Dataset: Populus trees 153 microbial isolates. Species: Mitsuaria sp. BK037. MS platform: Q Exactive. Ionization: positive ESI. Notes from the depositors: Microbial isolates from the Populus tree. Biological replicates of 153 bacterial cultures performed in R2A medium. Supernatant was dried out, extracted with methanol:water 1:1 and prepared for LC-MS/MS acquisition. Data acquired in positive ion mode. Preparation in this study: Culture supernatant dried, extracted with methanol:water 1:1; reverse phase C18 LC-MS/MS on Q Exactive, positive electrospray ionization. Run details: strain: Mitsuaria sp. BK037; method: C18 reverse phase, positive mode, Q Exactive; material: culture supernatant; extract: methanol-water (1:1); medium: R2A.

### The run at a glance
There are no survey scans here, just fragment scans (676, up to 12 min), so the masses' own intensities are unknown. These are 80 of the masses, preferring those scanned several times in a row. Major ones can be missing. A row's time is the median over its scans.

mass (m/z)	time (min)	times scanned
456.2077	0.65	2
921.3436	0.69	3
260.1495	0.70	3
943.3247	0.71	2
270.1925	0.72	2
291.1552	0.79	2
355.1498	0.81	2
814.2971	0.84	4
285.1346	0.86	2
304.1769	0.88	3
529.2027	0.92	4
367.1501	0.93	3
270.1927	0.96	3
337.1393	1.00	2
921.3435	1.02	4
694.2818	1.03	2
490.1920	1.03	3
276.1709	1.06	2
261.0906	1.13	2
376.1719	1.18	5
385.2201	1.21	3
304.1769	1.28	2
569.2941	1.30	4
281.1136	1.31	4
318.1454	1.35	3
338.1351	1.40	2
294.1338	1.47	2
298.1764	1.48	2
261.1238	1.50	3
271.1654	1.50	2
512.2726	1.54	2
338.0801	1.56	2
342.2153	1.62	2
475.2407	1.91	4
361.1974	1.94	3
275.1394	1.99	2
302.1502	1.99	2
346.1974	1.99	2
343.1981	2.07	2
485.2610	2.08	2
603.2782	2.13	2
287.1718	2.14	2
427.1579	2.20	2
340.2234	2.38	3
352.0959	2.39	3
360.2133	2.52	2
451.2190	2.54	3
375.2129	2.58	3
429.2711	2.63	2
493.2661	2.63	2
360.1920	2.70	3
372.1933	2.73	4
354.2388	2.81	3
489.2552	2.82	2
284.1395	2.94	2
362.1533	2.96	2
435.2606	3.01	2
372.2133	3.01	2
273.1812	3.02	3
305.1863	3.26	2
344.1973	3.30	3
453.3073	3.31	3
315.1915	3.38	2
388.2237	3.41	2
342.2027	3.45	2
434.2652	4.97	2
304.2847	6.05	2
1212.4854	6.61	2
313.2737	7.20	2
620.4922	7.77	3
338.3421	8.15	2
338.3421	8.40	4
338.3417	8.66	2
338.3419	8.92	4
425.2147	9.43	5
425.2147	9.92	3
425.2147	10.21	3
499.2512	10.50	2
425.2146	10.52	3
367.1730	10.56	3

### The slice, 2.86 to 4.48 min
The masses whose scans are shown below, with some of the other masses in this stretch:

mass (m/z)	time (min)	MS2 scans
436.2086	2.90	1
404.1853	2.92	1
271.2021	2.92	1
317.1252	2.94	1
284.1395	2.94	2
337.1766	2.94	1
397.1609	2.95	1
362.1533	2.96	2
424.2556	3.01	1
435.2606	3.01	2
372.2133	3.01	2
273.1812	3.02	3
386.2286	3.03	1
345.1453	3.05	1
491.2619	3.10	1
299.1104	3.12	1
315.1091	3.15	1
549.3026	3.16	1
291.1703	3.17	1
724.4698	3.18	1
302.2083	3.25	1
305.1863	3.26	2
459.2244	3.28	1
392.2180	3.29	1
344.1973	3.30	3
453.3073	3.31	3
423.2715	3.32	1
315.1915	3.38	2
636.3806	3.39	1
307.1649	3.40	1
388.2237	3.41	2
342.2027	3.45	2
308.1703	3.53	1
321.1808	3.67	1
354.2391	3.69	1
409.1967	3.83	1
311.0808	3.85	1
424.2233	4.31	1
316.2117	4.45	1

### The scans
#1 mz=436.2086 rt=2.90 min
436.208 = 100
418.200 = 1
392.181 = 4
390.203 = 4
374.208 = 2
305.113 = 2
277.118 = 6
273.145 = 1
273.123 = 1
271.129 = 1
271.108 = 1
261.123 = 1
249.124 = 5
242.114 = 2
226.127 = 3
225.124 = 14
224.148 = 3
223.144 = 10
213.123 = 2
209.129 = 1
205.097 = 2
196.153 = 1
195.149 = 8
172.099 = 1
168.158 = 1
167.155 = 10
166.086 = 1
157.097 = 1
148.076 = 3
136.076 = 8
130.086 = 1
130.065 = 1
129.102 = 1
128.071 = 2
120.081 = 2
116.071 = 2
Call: Best ion formula, uncertain: C21H30N3O7+.
Annotated peaks:
  116.071 C5H10NO2+
  120.081 C8H10N+
  128.071 C6H10NO2+
  129.102 C6H13N2O+
  130.065 C9H8N+
  130.086 C6H12NO2+
  136.076 C8H10NO+
  148.076 C9H10NO+
  157.097 C7H13N2O2+
  166.086 C9H12NO2+
  167.155 C10H19N2+
  195.149 C11H19N2O+
  205.097 C11H13N2O2+
  209.129 C11H17N2O2+
  213.123 C10H17N2O3+
  223.144 C12H19N2O2+
  225.124 C11H17N2O3+
  242.114 C10H16N3O4+
  249.124 C13H17N2O3+
  261.123 C14H17N2O3+
  271.108 C15H15N2O3+
  271.129 C12H19N2O5+
  273.123 C15H17N2O3+
  273.145 C12H21N2O5+
  277.118 C14H17N2O4+
  305.113 C15H17N2O5+
  374.208 C20H28N3O4+ (CH2O3 lost)
  390.203 C20H28N3O5+ (CH2O2 lost)
  392.181 C19H26N3O6+ (C2H4O lost)
  436.208 precursor

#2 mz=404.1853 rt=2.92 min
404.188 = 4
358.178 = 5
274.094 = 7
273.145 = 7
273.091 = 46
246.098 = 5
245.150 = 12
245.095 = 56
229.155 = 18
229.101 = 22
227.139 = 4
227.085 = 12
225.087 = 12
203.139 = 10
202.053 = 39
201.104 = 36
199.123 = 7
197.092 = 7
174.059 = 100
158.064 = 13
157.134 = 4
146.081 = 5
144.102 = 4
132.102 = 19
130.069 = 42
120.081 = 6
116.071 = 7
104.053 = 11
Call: C17H30N3O6S+; most likely C17H29N3O6S as [M+H]+. No structure assigned. Likely class: Carboxylic acids and derivatives.
Annotated peaks:
  104.053 C4H10NS+
  116.071 C5H10NO2+
  120.081 C8H10N+
  130.069 C6H12NS+
  132.102 C6H14NO2+
  144.102 C7H14NO2+
  146.081 C6H12NO3+
  157.134 C8H17N2O+
  158.064 C7H12NOS+
  174.059 C7H12NO2S+
  197.092 C9H13N2O3+
  199.123 C13H15N2+
  202.053 C8H12NO3S+
  203.139 C9H19N2O3+
  225.087 C10H13N2O4+
  227.085 C10H15N2O2S+
  227.139 C11H19N2O3+
  229.101 C10H17N2O2S+
  229.155 C11H21N2O3+
  245.095 C10H17N2O3S+
  245.150 C11H21N2O4+
  273.091 C11H17N2O4S+
  273.145 C12H21N2O5+
  358.178 C16H28N3O4S+ (CH2O2 lost)
  404.188 precursor

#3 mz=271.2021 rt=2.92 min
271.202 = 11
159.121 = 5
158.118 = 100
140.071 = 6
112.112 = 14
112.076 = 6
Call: The ion is C14H27N2O3+. Likely class: Carboxylic acids and derivatives.
Annotated peaks:
  112.076 C6H10NO+
  112.112 C7H14N+
  140.071 C7H10NO2+
  158.118 C8H16NO2+
  271.202 precursor

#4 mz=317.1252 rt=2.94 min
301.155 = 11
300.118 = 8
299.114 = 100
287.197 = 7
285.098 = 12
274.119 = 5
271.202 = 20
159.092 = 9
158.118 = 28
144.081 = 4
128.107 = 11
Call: Best ion formula, uncertain: C15H17N4O4+. A better scan would help confirm this.
Annotated peaks:
  144.081 C10H10N+
  159.092 C10H11N2+
  274.119 C14H16N3O3+ (HNCO lost)
  285.098 C14H13N4O3+ (CH4O lost)
  299.114 C15H15N4O3+ (H2O lost)

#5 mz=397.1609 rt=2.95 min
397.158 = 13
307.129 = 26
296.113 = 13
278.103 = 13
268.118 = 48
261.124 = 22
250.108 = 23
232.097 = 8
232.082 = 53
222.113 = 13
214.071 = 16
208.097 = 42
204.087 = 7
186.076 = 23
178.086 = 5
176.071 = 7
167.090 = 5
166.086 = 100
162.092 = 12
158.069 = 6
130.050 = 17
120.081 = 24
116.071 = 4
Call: C18H25N2O8+; most likely C18H24N2O8 as [M+H]+. No structure assigned. Likely class: Carboxylic acids and derivatives.
Annotated peaks:
  116.071 C5H10NO2+
  120.081 C8H10N+
  130.050 C5H8NO3+
  162.092 C10H12NO+
  166.086 C9H12NO2+
  176.071 C10H10NO2+
  178.086 C10H12NO2+
  186.076 C8H12NO4+
  204.087 C8H14NO5+
  208.097 C11H14NO3+
  214.071 C9H12NO5+
  222.113 C12H16NO3+
  232.082 C9H14NO6+
  232.097 C13H14NO3+
  250.108 C13H16NO4+
  261.124 C14H17N2O3+
  268.118 C13H18NO5+
  278.103 C14H16NO5+
  296.113 C14H18NO6+
  307.129 C15H19N2O5+ (C3H6O3 lost)
  397.158 precursor

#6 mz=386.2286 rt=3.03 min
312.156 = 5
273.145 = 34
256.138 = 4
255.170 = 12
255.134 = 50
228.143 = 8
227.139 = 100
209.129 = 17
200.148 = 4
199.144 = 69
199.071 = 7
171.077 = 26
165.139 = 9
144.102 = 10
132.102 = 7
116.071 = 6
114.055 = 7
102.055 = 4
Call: C18H32N3O6+; most likely C18H31N3O6 as [M+H]+. No structure assigned.
Annotated peaks:
  102.055 C4H8NO2+
  114.055 C5H8NO2+
  116.071 C5H10NO2+
  132.102 C6H14NO2+
  144.102 C7H14NO2+
  165.139 C10H17N2+
  171.077 C7H11N2O3+
  199.071 C8H11N2O4+
  199.144 C10H19N2O2+
  209.129 C11H17N2O2+
  227.139 C11H19N2O3+
  255.134 C12H19N2O4+
  255.170 C13H23N2O3+
  273.145 C12H21N2O5+
  312.156 C14H22N3O5+ (C4H10O lost)

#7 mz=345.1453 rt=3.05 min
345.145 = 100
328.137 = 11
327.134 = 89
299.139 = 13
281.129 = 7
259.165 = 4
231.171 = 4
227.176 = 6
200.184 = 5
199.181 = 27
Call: Best ion formula, uncertain: C18H21N2O5+.
Annotated peaks:
  281.129 C17H17N2O2+ (CH2O2 + H2O lost)
  299.139 C17H19N2O3+ (CH2O2 lost)
  327.134 C18H19N2O4+ (H2O lost)
  345.145 precursor

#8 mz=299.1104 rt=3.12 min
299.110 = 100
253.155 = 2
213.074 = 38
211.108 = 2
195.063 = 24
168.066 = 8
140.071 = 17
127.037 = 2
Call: C12H20NaO7+; most likely C12H20O7 as [M+Na]+. No structure assigned. This ion alone may not settle the call.
Annotated peaks:
  127.037 C4H8NaO3+
  195.063 C8H12NaO4+
  213.074 C8H14NaO5+ (C4H6O2 lost)
  299.110 precursor

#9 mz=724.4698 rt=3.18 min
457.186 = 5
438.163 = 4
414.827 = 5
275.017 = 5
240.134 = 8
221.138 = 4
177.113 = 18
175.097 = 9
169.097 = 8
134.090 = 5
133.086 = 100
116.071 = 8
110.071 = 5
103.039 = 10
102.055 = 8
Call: Low-mass fragments fit 169.097 C8H13N2O2+, 133.086 C6H13O3+, 116.071 C5H10NO2+, 103.039 C4H7O3+, 102.055 C4H8NO2+.

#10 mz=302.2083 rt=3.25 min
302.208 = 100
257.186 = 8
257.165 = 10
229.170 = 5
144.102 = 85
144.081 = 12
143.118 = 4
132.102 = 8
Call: Best ion formula, uncertain: C14H28N3O4+. Likely class: Carboxylic acids and derivatives.
Annotated peaks:
  132.102 C6H14NO2+
  143.118 C7H15N2O+
  144.081 C10H10N+
  144.102 C7H14NO2+
  257.186 C13H25N2O3+ (CH3NO lost)
  302.208 precursor

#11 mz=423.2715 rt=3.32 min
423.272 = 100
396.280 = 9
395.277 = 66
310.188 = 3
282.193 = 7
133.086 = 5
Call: Best ion formula, uncertain: C20H35N6O4+.
Annotated peaks:
  282.193 C13H24N5O2+
  310.188 C14H24N5O3+
  395.277 C19H35N6O3+ (CO lost)
  423.272 precursor

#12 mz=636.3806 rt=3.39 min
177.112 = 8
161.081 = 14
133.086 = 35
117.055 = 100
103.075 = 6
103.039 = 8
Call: Tentatively COC(=O)COCCOCCOCCOCCOCCOCCOCCOCCOCCOCCOCCOCCO (C27H54O15, [M+NH4]+). Likely class: Carboxylic acids and derivatives.
Annotated peaks:
  103.039 C4H7O3+
  103.075 C5H11O2+
  117.055 C5H9O3+
  133.086 C6H13O3+
  161.081 C7H13O4+
  177.112 C8H17O4+
Candidates for C27H54O15 [M+NH4]+, with the chance of each:
  COC(=O)COCCOCCOCCOCCOCCOCCOCCOCCOCCOCCOCCOCCO 0.70
  O=C(O)CCOCCOCCOCCOCCOCCOCCOCCOCCOCCOCCOCCOCCO 0.06
  other 0.24

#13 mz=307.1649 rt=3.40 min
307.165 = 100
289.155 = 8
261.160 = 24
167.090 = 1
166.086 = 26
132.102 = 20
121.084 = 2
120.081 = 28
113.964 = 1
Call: C16H23N2O4+; most likely C16H22N2O4 as [M+H]+. No structure assigned. Likely class: Carboxylic acids and derivatives.
Annotated peaks:
  120.081 C8H10N+
  132.102 C6H14NO2+
  166.086 C9H12NO2+
  261.160 C15H21N2O2+ (CH2O2 lost)
  289.155 C16H21N2O3+ (H2O lost)
  307.165 precursor

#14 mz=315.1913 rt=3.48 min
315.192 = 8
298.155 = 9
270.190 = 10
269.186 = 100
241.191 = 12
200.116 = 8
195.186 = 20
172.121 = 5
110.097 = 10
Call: C15H27N2O5+; most likely C15H26N2O5 as [M+H]+. No structure assigned. Likely class: Carboxylic acids and derivatives.
Annotated peaks:
  110.097 C7H12N+
  195.186 C12H23N2+
  241.191 C13H25N2O2+ (C2H2O3 lost)
  269.186 C14H25N2O3+ (CH2O2 lost)
  315.192 precursor

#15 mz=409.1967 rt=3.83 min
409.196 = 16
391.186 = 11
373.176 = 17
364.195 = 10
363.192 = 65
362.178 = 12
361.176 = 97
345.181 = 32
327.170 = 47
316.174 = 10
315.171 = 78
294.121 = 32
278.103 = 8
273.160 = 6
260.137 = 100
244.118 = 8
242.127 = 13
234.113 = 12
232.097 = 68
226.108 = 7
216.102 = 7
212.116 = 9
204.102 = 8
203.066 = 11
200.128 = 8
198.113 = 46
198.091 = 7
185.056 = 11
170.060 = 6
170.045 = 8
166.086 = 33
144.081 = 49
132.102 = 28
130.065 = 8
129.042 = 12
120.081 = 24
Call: C20H29N2O7+; most likely C20H28N2O7 as [M+H]+. No structure assigned.
Annotated peaks:
  120.081 C8H10N+
  130.065 C9H8N+
  132.102 C6H14NO2+
  144.081 C10H10N+
  166.086 C9H12NO2+
  170.045 C7H8NO4+
  170.060 C11H8NO+
  185.056 C7H9N2O4+
  198.091 C13H12NO+
  198.113 C10H16NO3+
  200.128 C10H18NO3+
  203.066 C7H11N2O5+
  204.102 C12H14NO2+
  216.102 C13H14NO2+
  226.108 C11H16NO4+
  232.097 C13H14NO3+
  234.113 C13H16NO3+
  242.127 C11H18N2O4+•
  244.118 C11H18NO5+
  273.160 C16H21N2O2+
  278.103 C14H16NO5+
  294.121 C14H18N2O5+•
  315.171 C18H23N2O3+ (C2H6O4 lost)
  327.170 C19H23N2O3+
  345.181 C19H25N2O4+ (CH2O2 + H2O lost)
  361.176 C19H25N2O5+ (CH4O2 lost)
  363.192 C19H27N2O5+ (CH2O2 lost)
  373.176 C20H25N2O5+ (2 H2O lost)
  391.186 C20H27N2O6+ (H2O lost)
  409.196 precursor

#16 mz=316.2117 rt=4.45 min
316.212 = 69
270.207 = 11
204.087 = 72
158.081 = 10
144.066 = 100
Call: C16H30NO5+; most likely C16H29NO5 as [M+H]+. No structure assigned. Likely class: Carboxylic acids and derivatives.
Annotated peaks:
  144.066 C6H10NO3+
  158.081 C7H12NO3+
  204.087 C8H14NO5+
  270.207 C15H28NO3+ (CH2O2 lost)
  316.212 precursor

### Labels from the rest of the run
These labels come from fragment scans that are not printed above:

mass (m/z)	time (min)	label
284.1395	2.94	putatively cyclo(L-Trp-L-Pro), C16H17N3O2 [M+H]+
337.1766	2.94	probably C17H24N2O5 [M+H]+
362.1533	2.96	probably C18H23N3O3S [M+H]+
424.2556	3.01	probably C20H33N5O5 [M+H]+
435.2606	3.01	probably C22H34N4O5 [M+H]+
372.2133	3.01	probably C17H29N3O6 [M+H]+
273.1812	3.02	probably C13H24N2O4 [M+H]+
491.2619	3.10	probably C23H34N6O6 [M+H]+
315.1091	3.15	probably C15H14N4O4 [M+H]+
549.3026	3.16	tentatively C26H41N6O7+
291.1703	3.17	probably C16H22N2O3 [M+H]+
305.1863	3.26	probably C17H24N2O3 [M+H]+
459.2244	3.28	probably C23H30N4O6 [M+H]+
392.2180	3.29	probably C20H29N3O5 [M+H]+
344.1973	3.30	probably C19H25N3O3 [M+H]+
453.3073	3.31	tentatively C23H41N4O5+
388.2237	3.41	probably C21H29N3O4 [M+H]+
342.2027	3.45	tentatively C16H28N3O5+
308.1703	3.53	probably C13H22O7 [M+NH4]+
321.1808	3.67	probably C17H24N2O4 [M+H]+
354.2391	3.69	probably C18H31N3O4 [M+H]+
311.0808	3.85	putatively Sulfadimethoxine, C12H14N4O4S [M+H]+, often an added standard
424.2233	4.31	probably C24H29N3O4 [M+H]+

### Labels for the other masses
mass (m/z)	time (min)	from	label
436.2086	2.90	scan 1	tentatively C21H30N3O7+
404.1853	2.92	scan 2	probably C17H29N3O6S [M+H]+
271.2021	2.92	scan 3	C14H27N2O3+
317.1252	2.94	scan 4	tentatively C15H17N4O4+
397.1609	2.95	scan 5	probably C18H24N2O8 [M+H]+
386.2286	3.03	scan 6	probably C18H31N3O6 [M+H]+
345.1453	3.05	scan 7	tentatively C18H21N2O5+
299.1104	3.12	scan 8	probably C12H20O7 [M+Na]+
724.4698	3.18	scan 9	unknown
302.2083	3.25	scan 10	tentatively C14H28N3O4+
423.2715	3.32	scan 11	tentatively C20H35N6O4+
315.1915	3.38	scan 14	probably C15H26N2O5 [M+H]+
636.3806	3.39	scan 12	tentatively COC(=O)COCCOCCOCCOCCOCCOCCOCCOCCOCCOCCOCCOCCO, C27H54O15 [M+NH4]+, usually a lab contaminant
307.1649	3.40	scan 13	probably C16H22N2O4 [M+H]+
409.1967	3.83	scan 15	probably C20H28N2O7 [M+H]+
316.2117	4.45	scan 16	probably C16H29NO5 [M+H]+